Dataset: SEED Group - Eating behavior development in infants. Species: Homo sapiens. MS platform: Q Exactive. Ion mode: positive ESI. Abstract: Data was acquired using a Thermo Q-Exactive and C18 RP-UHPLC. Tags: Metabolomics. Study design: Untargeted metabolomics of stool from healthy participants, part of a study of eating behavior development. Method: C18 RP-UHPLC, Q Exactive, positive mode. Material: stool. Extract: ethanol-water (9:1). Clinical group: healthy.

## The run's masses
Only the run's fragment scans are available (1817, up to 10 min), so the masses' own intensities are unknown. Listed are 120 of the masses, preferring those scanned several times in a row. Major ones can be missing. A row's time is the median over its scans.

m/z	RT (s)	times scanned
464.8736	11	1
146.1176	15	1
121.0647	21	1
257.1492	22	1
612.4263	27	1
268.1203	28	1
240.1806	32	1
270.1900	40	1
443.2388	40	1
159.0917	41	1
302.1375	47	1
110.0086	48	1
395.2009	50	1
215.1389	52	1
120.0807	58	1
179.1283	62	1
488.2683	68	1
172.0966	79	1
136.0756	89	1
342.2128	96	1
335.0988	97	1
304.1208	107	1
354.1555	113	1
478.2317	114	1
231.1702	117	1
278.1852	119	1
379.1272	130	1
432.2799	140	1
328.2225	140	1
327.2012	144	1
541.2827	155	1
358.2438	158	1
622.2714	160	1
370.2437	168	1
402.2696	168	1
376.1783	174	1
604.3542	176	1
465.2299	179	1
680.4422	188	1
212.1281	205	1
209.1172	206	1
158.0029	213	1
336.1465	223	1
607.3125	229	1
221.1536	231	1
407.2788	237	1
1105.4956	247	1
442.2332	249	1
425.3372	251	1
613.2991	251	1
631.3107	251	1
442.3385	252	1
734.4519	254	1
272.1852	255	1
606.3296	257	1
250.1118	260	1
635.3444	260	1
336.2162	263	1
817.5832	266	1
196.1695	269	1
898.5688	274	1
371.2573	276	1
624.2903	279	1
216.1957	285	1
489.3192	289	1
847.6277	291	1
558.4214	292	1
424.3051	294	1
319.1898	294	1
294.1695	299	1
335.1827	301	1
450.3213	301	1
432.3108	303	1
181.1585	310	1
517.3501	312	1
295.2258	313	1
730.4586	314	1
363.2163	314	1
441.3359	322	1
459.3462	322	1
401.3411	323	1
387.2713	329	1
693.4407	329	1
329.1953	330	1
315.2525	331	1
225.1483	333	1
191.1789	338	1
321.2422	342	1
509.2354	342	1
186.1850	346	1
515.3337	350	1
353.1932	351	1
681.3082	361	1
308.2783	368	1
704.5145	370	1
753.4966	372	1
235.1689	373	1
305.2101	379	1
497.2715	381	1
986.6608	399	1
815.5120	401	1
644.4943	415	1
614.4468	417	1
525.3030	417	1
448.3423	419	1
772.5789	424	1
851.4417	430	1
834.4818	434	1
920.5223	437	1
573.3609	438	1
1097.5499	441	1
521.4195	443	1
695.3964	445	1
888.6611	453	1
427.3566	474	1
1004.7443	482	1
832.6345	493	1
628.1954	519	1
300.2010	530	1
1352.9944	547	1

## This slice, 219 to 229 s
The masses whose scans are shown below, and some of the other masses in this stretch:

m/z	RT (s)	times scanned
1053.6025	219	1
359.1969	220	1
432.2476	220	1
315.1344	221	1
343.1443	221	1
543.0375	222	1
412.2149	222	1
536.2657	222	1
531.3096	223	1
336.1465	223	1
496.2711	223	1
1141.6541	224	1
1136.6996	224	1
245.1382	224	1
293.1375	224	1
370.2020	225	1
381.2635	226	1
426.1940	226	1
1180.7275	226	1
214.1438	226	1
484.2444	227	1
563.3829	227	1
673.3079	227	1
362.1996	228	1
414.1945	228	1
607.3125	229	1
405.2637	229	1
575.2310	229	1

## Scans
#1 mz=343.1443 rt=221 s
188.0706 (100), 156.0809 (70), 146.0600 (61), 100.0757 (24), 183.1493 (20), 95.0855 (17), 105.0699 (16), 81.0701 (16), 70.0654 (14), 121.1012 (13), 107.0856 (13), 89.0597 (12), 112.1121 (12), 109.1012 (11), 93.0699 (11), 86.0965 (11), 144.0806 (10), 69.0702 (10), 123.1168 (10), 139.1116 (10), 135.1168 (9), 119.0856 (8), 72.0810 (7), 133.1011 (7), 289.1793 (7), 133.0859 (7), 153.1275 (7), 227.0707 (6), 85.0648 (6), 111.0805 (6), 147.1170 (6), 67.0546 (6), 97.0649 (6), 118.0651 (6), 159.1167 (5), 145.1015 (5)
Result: Fragments with one fitting formula: 159.1167 C12H15+, 156.0809 C11H10N+, 153.1275 C10H17O+, 147.1170 C11H15+, 145.1015 C11H13+, 144.0806 C10H10N+, 139.1116 C9H15O+, 135.1168 C10H15+, 133.1011 C10H13+, 133.0859 C6H13O3+, 123.1168 C9H15+, 119.0856 C9H11+, 118.0651 C8H8N+, 112.1121 C7H14N+, 111.0805 C7H11O+, 109.1012 C8H13+, 107.0856 C8H11+, 105.0699 C8H9+, 100.0757 C5H10NO+, 97.0649 C6H9O+, 95.0855 C7H11+, 93.0699 C7H9+, 89.0597 C4H9O2+, 86.0965 C5H12N+, 85.0648 C5H9O+, 81.0701 C6H9+, 72.0810 C4H10N+, 70.0654 C4H8N+, 69.0702 C5H9+, 67.0546 C5H7+. Ranked ion formulas (unconfirmed): C22H19N2O2+ 0.35. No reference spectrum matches.

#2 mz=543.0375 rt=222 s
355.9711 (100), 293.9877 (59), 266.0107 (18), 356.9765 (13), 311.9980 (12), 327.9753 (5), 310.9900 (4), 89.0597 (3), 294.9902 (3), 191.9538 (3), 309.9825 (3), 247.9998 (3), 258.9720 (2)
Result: Likely inorganic or metal-containing ion. Confidence 0.80.

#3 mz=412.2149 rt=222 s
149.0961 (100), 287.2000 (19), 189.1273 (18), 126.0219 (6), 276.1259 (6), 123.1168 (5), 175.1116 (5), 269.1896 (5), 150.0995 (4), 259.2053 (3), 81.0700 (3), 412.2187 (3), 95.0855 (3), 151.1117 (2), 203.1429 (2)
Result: Ranked ion formulas (unconfirmed): C21H34NO5S+ 0.75; C24H31ClN3O+ 0.18. If C21H34NO5S+: fragment formulas: 287.2000 C19H27O2+, 276.1259 C12H22NO4S+, 269.1896 C19H25O+, 189.1273 C13H17O+, 175.1116 C12H15O+, 149.0961 C10H13O+, 126.0219 C2H8NO3S+, 123.1168 C9H15+. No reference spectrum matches.

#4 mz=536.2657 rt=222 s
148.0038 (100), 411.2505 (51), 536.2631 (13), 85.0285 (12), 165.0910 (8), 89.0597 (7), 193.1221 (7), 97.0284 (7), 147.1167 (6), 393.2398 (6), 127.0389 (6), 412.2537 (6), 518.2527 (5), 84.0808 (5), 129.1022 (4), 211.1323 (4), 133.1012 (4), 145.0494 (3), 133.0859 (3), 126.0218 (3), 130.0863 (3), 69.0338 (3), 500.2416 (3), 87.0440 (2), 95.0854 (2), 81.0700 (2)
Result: Likely CC(CCC(=O)NCCS(=O)(=O)O)C1CCC2C3C(O)CC4CC(=O)CCC4(C)C3CC(O)C12C or a close isomer (C26H43NO7S, [M+Na]+). Confidence 0.74. Likely class: Steroids and steroid derivatives.
Peak formulas, by exact mass:
- 84.0808 C5H10N+
- 85.0285 C4H5O2+
- 97.0284 C5H5O2+
- 127.0389 C6H7O3+
- 147.1167 C11H15+
- 165.0910 C10H13O2+
- 193.1221 C12H17O2+
- 411.2505 C24H36NaO4+
- 518.2527 C26H41NNaO6S+ (H2O lost)
- 536.2631 C26H43NNaO7S+ (precursor)
Ranked candidates for C26H43NO7S [M+Na]+:
- CC(CCC(=O)NCCS(=O)(=O)O)C1CCC2C3C(O)CC4CC(=O)CCC4(C)C3CC(O)C12C, p=0.27
- something else, p=0.73

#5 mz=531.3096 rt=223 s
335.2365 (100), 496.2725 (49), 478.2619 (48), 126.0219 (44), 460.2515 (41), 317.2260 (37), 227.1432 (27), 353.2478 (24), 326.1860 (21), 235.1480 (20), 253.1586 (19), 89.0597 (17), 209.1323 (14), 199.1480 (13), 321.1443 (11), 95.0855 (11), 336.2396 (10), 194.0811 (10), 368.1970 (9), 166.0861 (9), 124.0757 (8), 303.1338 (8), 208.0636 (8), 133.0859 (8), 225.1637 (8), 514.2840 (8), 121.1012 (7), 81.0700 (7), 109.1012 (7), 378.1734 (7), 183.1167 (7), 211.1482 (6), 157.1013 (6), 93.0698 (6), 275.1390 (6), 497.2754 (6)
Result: Elutes with scan 4, and the two masses fit one molecule, C26H43NO7S, as [M+Na]+ there and [M+NH4]+ here. So this ion is probably C26H47N2O7S+.
Peak formulas, by exact mass:
- 81.0700 C6H9+
- 93.0698 C7H9+
- 95.0855 C7H11+
- 109.1012 C8H13+
- 124.0757 C7H10NO+
- 126.0219 C2H8NO3S+
- 157.1013 C12H13+
- 166.0861 C9H12NO2+
- 183.1167 C14H15+
- 194.0811 C10H12NO3+
- 199.1480 C15H19+
- 208.0636 C7H14NO4S+
- 211.1482 C16H19+
- 225.1637 C17H21+
- 227.1432 C16H19O+
- 275.1390 C15H19N2O3+
- 460.2515 C26H38NO4S+
- 478.2619 C26H40NO5S+ (2 H2O + NH3 lost)
- 496.2725 C26H42NO6S+ (H2O + NH3 lost)
- 514.2840 C26H44NO7S+ (NH3 lost)
Ranked candidates for C26H43NO7S [M+NH4]+:
- 7-oxo-taurodeoxycholate, CC(CCC(=O)NCCS(=O)(=O)O)C1CCC2C3C(=O)CC4CC(O)CCC4(C)C3CC(O)C12C, p=0.38
- CC(CCC(=O)NCCS(=O)(=O)O)C1CCC23C4C(CC(O)C12C)C1(C)CCC(O)CC1CC43O, p=0.03
- something else, p=0.59

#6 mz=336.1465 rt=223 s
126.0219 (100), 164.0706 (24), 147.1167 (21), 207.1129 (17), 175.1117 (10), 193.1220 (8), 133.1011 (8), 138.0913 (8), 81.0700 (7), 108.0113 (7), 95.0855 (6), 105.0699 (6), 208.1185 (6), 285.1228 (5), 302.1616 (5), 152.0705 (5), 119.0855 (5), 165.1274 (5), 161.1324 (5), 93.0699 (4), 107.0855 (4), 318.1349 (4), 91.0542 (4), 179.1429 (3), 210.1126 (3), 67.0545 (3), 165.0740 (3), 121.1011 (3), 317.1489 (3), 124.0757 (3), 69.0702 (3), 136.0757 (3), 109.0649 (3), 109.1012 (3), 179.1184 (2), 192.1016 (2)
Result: Best ion formula, uncertain: C14H26NO6S+. Confidence 0.70.
Peak formulas, by exact mass:
- 81.0700 C6H9+
- 93.0699 C7H9+
- 95.0855 C7H11+
- 105.0699 C8H9+
- 108.0113 C2H6NO2S+
- 119.0855 C9H11+
- 126.0219 C2H8NO3S+
- 133.1011 C10H13+
- 138.0913 C8H12NO+
- 147.1167 C11H15+
- 152.0705 C8H10NO2+
- 161.1324 C12H17+
- 164.0706 C9H10NO2+
- 165.1274 C11H17O+
- 175.1117 C12H15O+
- 193.1220 C12H17O2+

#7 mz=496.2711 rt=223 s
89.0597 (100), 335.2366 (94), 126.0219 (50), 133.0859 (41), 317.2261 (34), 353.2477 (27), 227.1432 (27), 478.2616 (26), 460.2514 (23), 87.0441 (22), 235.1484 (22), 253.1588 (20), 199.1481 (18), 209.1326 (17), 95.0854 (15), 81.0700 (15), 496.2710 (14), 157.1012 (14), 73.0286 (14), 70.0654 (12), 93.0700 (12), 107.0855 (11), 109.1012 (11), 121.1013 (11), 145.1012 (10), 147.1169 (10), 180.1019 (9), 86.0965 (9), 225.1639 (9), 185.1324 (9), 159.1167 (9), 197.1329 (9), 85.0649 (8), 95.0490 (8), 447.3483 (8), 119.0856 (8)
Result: Tentatively 7-oxo-taurodeoxycholate, CC(CCC(=O)NCCS(=O)(=O)O)C1CCC2C3C(=O)CC4CC(O)CCC4(C)C3CC(O)C12C or a related isomer (C26H43NO7S, [M+H-H2O]+). Confidence 0.50. Likely class: Steroids and steroid derivatives.
Peak formulas, by exact mass:
- 70.0654 C4H8N+
- 73.0286 C3H5O2+
- 81.0700 C6H9+
- 85.0649 C5H9O+
- 86.0965 C5H12N+
- 87.0441 C4H7O2+
- 93.0700 C7H9+
- 95.0490 C6H7O+
- 95.0854 C7H11+
- 107.0855 C8H11+
- 109.1012 C8H13+
- 119.0856 C9H11+
- 126.0219 C2H8NO3S+
- 145.1012 C11H13+
- 147.1169 C11H15+
- 157.1012 C12H13+
- 159.1167 C12H15+
- 180.1019 C10H14NO2+
- 185.1324 C14H17+
- 197.1329 C15H17+
- 199.1481 C15H19+
- 209.1326 C16H17+
- 225.1639 C17H21+
- 227.1432 C16H19O+
- 235.1484 C18H19+
- 253.1588 C18H21O+
- 317.2261 C24H29+
- 335.2366 C24H31O+
- 353.2477 C24H33O2+
- 460.2514 C26H38NO4S+ (2 H2O lost)
- 478.2616 C26H40NO5S+ (H2O lost)
- 496.2710 C26H42NO6S+ (precursor)
Ranked candidates:
- 7-oxo-taurodeoxycholate, CC(CCC(=O)NCCS(=O)(=O)O)C1CCC2C3C(=O)CC4CC(O)CCC4(C)C3CC(O)C12C as [M+H-H2O]+, p=0.10
- CC(CCC(=O)NCCS(=O)(=O)O)C1CCC2C3C=CC4CC(=O)CCC4(C)C3CC(O)C12C as [M+H]+ (in silico), p=0.06
- something else, p=0.84

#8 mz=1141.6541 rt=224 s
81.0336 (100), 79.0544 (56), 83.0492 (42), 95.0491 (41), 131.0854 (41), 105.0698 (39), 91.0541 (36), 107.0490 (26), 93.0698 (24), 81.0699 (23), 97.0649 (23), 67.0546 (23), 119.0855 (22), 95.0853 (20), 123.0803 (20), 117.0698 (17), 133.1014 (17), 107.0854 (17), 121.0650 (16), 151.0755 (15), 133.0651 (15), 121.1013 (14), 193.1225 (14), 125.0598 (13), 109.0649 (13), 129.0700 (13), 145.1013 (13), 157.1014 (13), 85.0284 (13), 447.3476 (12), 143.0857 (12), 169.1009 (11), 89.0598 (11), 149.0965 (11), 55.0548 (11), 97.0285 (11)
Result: [M+Na]+ of C50H102O26; best candidate, uncertain: OCCOCCOCCOCCOCCOCCOCCOCCOCCOCCOCCOCCOCCOCCOCCOCCOCCOCCOCCOCCOCCOCCOCCOCCOCCO. This ion alone may not settle the call. Confidence 0.61.
Peak formulas, by exact mass:
- 55.0548 C4H7+
- 67.0546 C5H7+
- 79.0544 C6H7+
- 81.0336 C5H5O+
- 81.0699 C6H9+
- 83.0492 C5H7O+
- 85.0284 C4H5O2+
- 89.0598 C4H9O2+
- 91.0541 C7H7+
- 93.0698 C7H9+
- 95.0491 C6H7O+
- 95.0853 C7H11+
- 97.0285 C5H5O2+
- 97.0649 C6H9O+
- 105.0698 C8H9+
- 107.0490 C7H7O+
- 107.0854 C8H11+
- 109.0649 C7H9O+
- 117.0698 C9H9+
- 119.0855 C9H11+
- 121.0650 C8H9O+
- 123.0803 C8H11O+
- 125.0598 C7H9O2+
- 129.0700 C10H9+
- 131.0854 C10H11+
- 133.0651 C9H9O+
- 133.1014 C10H13+
- 143.0857 C11H11+
- 145.1013 C11H13+
- 149.0965 C10H13O+
- 151.0755 C9H11O2+
- 157.1014 C12H13+
- 169.1009 C13H13+
- 193.1225 C12H17O2+
- 447.3476 C28H47O4+

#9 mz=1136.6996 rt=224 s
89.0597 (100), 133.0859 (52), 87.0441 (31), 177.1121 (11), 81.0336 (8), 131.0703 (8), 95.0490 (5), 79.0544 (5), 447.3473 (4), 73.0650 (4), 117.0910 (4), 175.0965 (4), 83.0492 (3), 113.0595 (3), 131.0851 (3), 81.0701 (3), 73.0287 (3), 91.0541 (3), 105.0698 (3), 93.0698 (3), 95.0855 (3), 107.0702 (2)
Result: Elutes with scan 8, and together they fit one molecule, C50H102O26, as [M+Na]+ there and [M+NH4]+ here. [M+NH4]+ of C50H102O26; best candidate, uncertain: OCCOCCOCCOCCOCCOCCOCCOCCOCCOCCOCCOCCOCCOCCOCCOCCOCCOCCOCCOCCOCCOCCOCCOCCOCCO. Confidence 0.64.
Peak formulas, by exact mass:
- 73.0650 C4H9O+
- 79.0544 C6H7+
- 81.0336 C5H5O+
- 87.0441 C4H7O2+
- 89.0597 C4H9O2+
- 95.0490 C6H7O+
- 131.0703 C6H11O3+
- 133.0859 C6H13O3+
- 177.1121 C8H17O4+
- 447.3473 C28H47O4+
Ranked candidates for C50H102O26 [M+NH4]+:
- OCCOCCOCCOCCOCCOCCOCCOCCOCCOCCOCCOCCOCCOCCOCCOCCOCCOCCOCCOCCOCCOCCOCCOCCOCCO, p=0.64
- something else, p=0.36

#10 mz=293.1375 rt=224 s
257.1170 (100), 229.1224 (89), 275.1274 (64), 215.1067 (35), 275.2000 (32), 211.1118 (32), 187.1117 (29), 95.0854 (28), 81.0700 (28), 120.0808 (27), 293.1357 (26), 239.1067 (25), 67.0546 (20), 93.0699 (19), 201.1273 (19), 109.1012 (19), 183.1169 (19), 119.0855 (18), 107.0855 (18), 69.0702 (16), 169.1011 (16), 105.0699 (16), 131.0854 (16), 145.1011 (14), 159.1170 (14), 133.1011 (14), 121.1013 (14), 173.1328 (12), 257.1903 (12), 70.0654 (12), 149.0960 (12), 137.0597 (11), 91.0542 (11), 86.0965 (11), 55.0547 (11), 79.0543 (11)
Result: Losses from the precursor: H2O to 275.1274, 2 H2O to 257.1170, 3 H2O to 239.1067, CH2O2 + H2O to 229.1224. Fragments with one fitting formula: 173.1328 C13H17+, 169.1011 C13H13+, 159.1170 C12H15+, 149.0960 C10H13O+, 145.1011 C11H13+, 133.1011 C10H13+, 131.0854 C10H11+, 120.0808 C8H10N+, 119.0855 C9H11+, 109.1012 C8H13+, 107.0855 C8H11+, 105.0699 C8H9+, 95.0854 C7H11+, 93.0699 C7H9+, 91.0542 C7H7+, 86.0965 C5H12N+, 81.0700 C6H9+, 79.0543 C6H7+, 70.0654 C4H8N+, 69.0702 C5H9+, 67.0546 C5H7+, 55.0547 C4H7+. Commonly read as 120.0808 (phenylalanine immonium), though other structures fit. No confident formula. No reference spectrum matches.

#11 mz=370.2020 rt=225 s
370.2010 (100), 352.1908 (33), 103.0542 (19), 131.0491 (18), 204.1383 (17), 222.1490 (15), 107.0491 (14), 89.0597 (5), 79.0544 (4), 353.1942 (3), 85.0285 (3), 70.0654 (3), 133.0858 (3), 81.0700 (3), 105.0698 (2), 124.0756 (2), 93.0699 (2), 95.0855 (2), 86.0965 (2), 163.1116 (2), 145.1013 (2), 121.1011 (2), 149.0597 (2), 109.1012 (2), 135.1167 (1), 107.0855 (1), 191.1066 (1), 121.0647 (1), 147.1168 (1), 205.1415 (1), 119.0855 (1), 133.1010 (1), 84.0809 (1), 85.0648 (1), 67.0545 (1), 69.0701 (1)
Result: Best ion formula, uncertain: C22H28NO4+. Confidence 0.57.
Peak formulas, by exact mass:
- 70.0654 C4H8N+
- 79.0544 C6H7+
- 81.0700 C6H9+
- 85.0285 C4H5O2+
- 86.0965 C5H12N+
- 93.0699 C7H9+
- 95.0855 C7H11+
- 103.0542 C8H7+
- 105.0698 C8H9+
- 107.0491 C7H7O+
- 107.0855 C8H11+
- 109.1012 C8H13+
- 124.0756 C7H10NO+
- 131.0491 C9H7O+
- 135.1167 C10H15+
- 145.1013 C11H13+
- 149.0597 C9H9O2+
- 163.1116 C11H15O+
- 191.1066 C12H15O2+
- 204.1383 C13H18NO+
- 222.1490 C13H20NO2+
- 352.1908 C22H26NO3+ (H2O lost)
- 370.2010 C22H28NO4+ (precursor)

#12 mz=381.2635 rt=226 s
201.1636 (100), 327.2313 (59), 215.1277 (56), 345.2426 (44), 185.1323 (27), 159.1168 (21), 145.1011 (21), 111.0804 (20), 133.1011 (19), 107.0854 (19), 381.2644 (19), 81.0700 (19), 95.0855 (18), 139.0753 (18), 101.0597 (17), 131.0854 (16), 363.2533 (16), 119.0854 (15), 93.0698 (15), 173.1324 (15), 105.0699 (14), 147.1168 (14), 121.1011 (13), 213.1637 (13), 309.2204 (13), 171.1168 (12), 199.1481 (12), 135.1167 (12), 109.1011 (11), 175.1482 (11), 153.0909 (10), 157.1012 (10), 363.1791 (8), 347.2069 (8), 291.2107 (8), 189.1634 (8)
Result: Ion formula C22H37O5+; adduct and structure open. Confidence 1.00.
Peak formulas, by exact mass:
- 81.0700 C6H9+
- 93.0698 C7H9+
- 95.0855 C7H11+
- 101.0597 C5H9O2+
- 105.0699 C8H9+
- 107.0854 C8H11+
- 109.1011 C8H13+
- 111.0804 C7H11O+
- 119.0854 C9H11+
- 131.0854 C10H11+
- 133.1011 C10H13+
- 135.1167 C10H15+
- 139.0753 C8H11O2+
- 145.1011 C11H13+
- 147.1168 C11H15+
- 153.0909 C9H13O2+
- 157.1012 C12H13+
- 159.1168 C12H15+
- 171.1168 C13H15+
- 173.1324 C13H17+
- 175.1482 C13H19+
- 185.1323 C14H17+
- 189.1634 C14H21+
- 199.1481 C15H19+
- 201.1636 C15H21+
- 215.1277 C11H19O4+
- 291.2107 C22H27+
- 309.2204 C22H29O+
- 327.2313 C22H31O2+ (3 H2O lost)
- 345.2426 C22H33O3+ (2 H2O lost)
- 363.2533 C22H35O4+ (H2O lost)
- 381.2644 C22H37O5+ (precursor)

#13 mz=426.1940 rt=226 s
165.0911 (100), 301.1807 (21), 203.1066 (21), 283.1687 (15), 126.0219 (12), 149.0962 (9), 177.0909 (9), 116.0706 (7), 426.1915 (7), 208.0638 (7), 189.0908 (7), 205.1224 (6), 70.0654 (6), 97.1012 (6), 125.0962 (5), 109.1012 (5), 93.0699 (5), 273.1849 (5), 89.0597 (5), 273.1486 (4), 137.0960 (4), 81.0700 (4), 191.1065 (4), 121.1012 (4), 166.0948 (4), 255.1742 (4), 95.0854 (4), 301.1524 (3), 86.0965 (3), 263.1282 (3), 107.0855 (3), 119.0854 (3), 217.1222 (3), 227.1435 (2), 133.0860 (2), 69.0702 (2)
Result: C21H32NO6S+; most likely C21H31NO6S as [M+H]+. No structure assigned. Confidence 0.82.
Peak formulas, by exact mass:
- 70.0654 C4H8N+
- 81.0700 C6H9+
- 93.0699 C7H9+
- 97.1012 C7H13+
- 109.1012 C8H13+
- 116.0706 C5H10NO2+
- 125.0962 C8H13O+
- 126.0219 C2H8NO3S+
- 137.0960 C9H13O+
- 149.0962 C10H13O+
- 165.0911 C10H13O2+
- 177.0909 C11H13O2+
- 189.0908 C12H13O2+
- 191.1065 C12H15O2+
- 203.1066 C13H15O2+
- 205.1224 C13H17O2+
- 208.0638 C7H14NO4S+
- 273.1486 C17H21O3+
- 273.1849 C18H25O2+
- 283.1687 C19H23O2+
- 301.1807 C19H25O3+
- 426.1915 C21H32NO6S+ (precursor)

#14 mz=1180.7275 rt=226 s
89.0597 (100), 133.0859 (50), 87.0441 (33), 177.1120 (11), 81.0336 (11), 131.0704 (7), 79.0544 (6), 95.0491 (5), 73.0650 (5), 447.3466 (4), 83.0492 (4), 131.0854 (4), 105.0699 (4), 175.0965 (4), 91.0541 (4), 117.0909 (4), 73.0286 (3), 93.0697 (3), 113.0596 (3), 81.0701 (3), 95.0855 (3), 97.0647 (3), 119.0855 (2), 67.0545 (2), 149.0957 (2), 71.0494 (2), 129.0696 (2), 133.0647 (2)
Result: [M+NH4]+ of C52H106O27; best candidate, uncertain: OCCOCCOCCOCCOCCOCCOCCOCCOCCOCCOCCOCCOCCOCCOCCOCCOCCOCCOCCOCCOCCOCCOCCOCCOCCOCCO. Confidence 0.53.
Peak formulas, by exact mass:
- 73.0650 C4H9O+
- 79.0544 C6H7+
- 81.0336 C5H5O+
- 83.0492 C5H7O+
- 87.0441 C4H7O2+
- 89.0597 C4H9O2+
- 95.0491 C6H7O+
- 105.0699 C8H9+
- 131.0704 C6H11O3+
- 131.0854 C10H11+
- 133.0859 C6H13O3+
- 177.1120 C8H17O4+
- 447.3466 C28H47O4+
Ranked candidates for C52H106O27 [M+NH4]+:
- OCCOCCOCCOCCOCCOCCOCCOCCOCCOCCOCCOCCOCCOCCOCCOCCOCCOCCOCCOCCOCCOCCOCCOCCOCCOCCO, p=0.53
- something else, p=0.47

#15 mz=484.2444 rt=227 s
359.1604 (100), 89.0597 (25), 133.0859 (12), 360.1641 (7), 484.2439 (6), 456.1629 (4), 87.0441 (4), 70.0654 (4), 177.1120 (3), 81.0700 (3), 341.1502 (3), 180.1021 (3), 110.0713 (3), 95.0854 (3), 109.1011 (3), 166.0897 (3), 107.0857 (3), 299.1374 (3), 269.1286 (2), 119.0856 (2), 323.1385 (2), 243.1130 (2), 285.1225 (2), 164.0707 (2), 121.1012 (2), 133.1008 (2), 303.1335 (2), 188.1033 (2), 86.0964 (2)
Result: Best ion formula, uncertain: C26H34N3O6+. Confidence 0.80.
Peak formulas, by exact mass:
- 359.1604 C19H23N2O5+
- 484.2439 C26H34N3O6+ (precursor)

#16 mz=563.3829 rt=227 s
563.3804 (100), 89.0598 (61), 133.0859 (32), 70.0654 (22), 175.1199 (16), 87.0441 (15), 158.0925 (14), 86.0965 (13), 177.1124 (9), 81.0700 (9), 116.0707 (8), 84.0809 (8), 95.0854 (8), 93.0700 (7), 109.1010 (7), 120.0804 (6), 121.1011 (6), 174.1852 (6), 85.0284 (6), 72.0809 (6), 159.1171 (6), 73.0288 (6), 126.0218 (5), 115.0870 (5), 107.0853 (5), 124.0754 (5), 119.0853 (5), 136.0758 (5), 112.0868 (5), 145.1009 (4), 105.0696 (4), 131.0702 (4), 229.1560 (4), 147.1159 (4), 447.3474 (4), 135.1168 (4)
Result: Fragments with one fitting formula: 174.1852 C10H24NO+, 159.1171 C12H15+, 145.1009 C11H13+, 136.0758 C8H10NO+, 135.1168 C10H15+, 133.0859 C6H13O3+, 131.0702 C6H11O3+, 120.0804 C8H10N+, 119.0853 C9H11+, 116.0707 C5H10NO2+, 115.0870 C5H11N2O+, 112.0868 C5H10N3+, 109.1010 C8H13+, 107.0853 C8H11+, 105.0696 C8H9+, 95.0854 C7H11+, 93.0700 C7H9+, 89.0598 C4H9O2+, 87.0441 C4H7O2+, 86.0965 C5H12N+, 85.0284 C4H5O2+, 84.0809 C5H10N+, 81.0700 C6H9+, 73.0288 C3H5O2+, 72.0809 C4H10N+, 70.0654 C4H8N+. Commonly read as 133.0859 (polyethylene glycol unit), 89.0598 (polyethylene glycol unit), 86.0965 (leucine or isoleucine immonium), though other structures fit. Ranked ion formulas (unconfirmed): C28H56N2O7P+ 0.11. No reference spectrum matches.

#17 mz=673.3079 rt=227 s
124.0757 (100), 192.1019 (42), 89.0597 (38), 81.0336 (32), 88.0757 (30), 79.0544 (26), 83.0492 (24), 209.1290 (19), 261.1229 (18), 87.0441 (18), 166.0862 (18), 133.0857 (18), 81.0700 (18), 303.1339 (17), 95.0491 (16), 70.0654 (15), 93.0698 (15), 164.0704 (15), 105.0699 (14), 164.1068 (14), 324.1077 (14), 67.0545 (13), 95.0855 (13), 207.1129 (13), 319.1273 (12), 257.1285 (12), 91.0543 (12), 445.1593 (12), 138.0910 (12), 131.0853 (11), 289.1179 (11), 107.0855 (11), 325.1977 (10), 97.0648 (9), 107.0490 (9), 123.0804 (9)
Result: Fragments with one fitting formula: 131.0853 C10H11+, 124.0757 C7H10NO+, 123.0804 C8H11O+, 107.0855 C8H11+, 107.0490 C7H7O+, 105.0699 C8H9+, 97.0648 C6H9O+, 95.0855 C7H11+, 95.0491 C6H7O+, 93.0698 C7H9+, 91.0543 C7H7+, 89.0597 C4H9O2+, 88.0757 C4H10NO+, 87.0441 C4H7O2+, 83.0492 C5H7O+, 81.0700 C6H9+, 81.0336 C5H5O+, 79.0544 C6H7+, 70.0654 C4H8N+, 67.0545 C5H7+. Commonly read as 89.0597 (polyethylene glycol unit), 70.0654 (proline immonium), though other structures fit. No confident formula. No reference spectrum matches.

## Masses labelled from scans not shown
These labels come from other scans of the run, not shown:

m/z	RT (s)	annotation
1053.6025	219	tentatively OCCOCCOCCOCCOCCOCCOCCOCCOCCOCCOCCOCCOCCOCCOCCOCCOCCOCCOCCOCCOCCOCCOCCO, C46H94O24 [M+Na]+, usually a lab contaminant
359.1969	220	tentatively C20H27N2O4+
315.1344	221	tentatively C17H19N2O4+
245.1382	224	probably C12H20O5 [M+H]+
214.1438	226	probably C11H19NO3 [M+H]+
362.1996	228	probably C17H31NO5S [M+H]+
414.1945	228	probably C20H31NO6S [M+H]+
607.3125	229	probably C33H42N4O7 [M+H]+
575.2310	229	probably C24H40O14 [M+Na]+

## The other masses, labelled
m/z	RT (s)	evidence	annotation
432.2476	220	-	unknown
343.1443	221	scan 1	unknown
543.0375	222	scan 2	probably an inorganic or metal-containing ion
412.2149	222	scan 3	unknown
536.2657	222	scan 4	likely CC(CCC(=O)NCCS(=O)(=O)O)C1CCC2C3C(O)CC4CC(=O)CCC4(C)C3CC(O)C12C or an isomer, C26H43NO7S [M+Na]+
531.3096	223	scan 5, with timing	probably [M+NH4]+ of the molecule that gives 536.2657 (C26H43NO7S)
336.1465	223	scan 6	tentatively C14H26NO6S+
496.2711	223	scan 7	tentatively 7-oxo-taurodeoxycholate or an isomer, C26H43NO7S [M+H-H2O]+
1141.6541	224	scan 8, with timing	probably [M+Na]+ of the molecule that gives 1136.6996 (C50H102O26), usually a lab contaminant
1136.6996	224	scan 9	tentatively OCCOCCOCCOCCOCCOCCOCCOCCOCCOCCOCCOCCOCCOCCOCCOCCOCCOCCOCCOCCOCCOCCOCCOCCOCCO, C50H102O26 [M+NH4]+, usually a lab contaminant
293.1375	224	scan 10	unknown
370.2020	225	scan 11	tentatively C22H28NO4+
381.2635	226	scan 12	C22H37O5+
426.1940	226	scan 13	probably C21H31NO6S [M+H]+
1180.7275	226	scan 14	tentatively OCCOCCOCCOCCOCCOCCOCCOCCOCCOCCOCCOCCOCCOCCOCCOCCOCCOCCOCCOCCOCCOCCOCCOCCOCCOCCO, C52H106O27 [M+NH4]+, usually a lab contaminant
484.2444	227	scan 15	tentatively C26H34N3O6+
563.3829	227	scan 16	unknown
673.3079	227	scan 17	unknown
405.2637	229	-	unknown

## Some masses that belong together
- At 222 s, 2 masses probably come from one molecule, likely CC(CCC(=O)NCCS(=O)(=O)O)C1CCC2C3C(O)CC4CC(=O)CCC4(C)C3CC(O)C12C or an isomer (C26H43NO7S): 536.2657 [M+Na]+ and 531.3096 [M+NH4]+.
- At 224 s, 2 masses probably come from one molecule, tentatively OCCOCCOCCOCCOCCOCCOCCOCCOCCOCCOCCOCCOCCOCCOCCOCCOCCOCCOCCOCCOCCOCCOCCOCCOCCO (C50H102O26), usually a lab contaminant: 1136.6996 [M+NH4]+ and 1141.6541 [M+Na]+.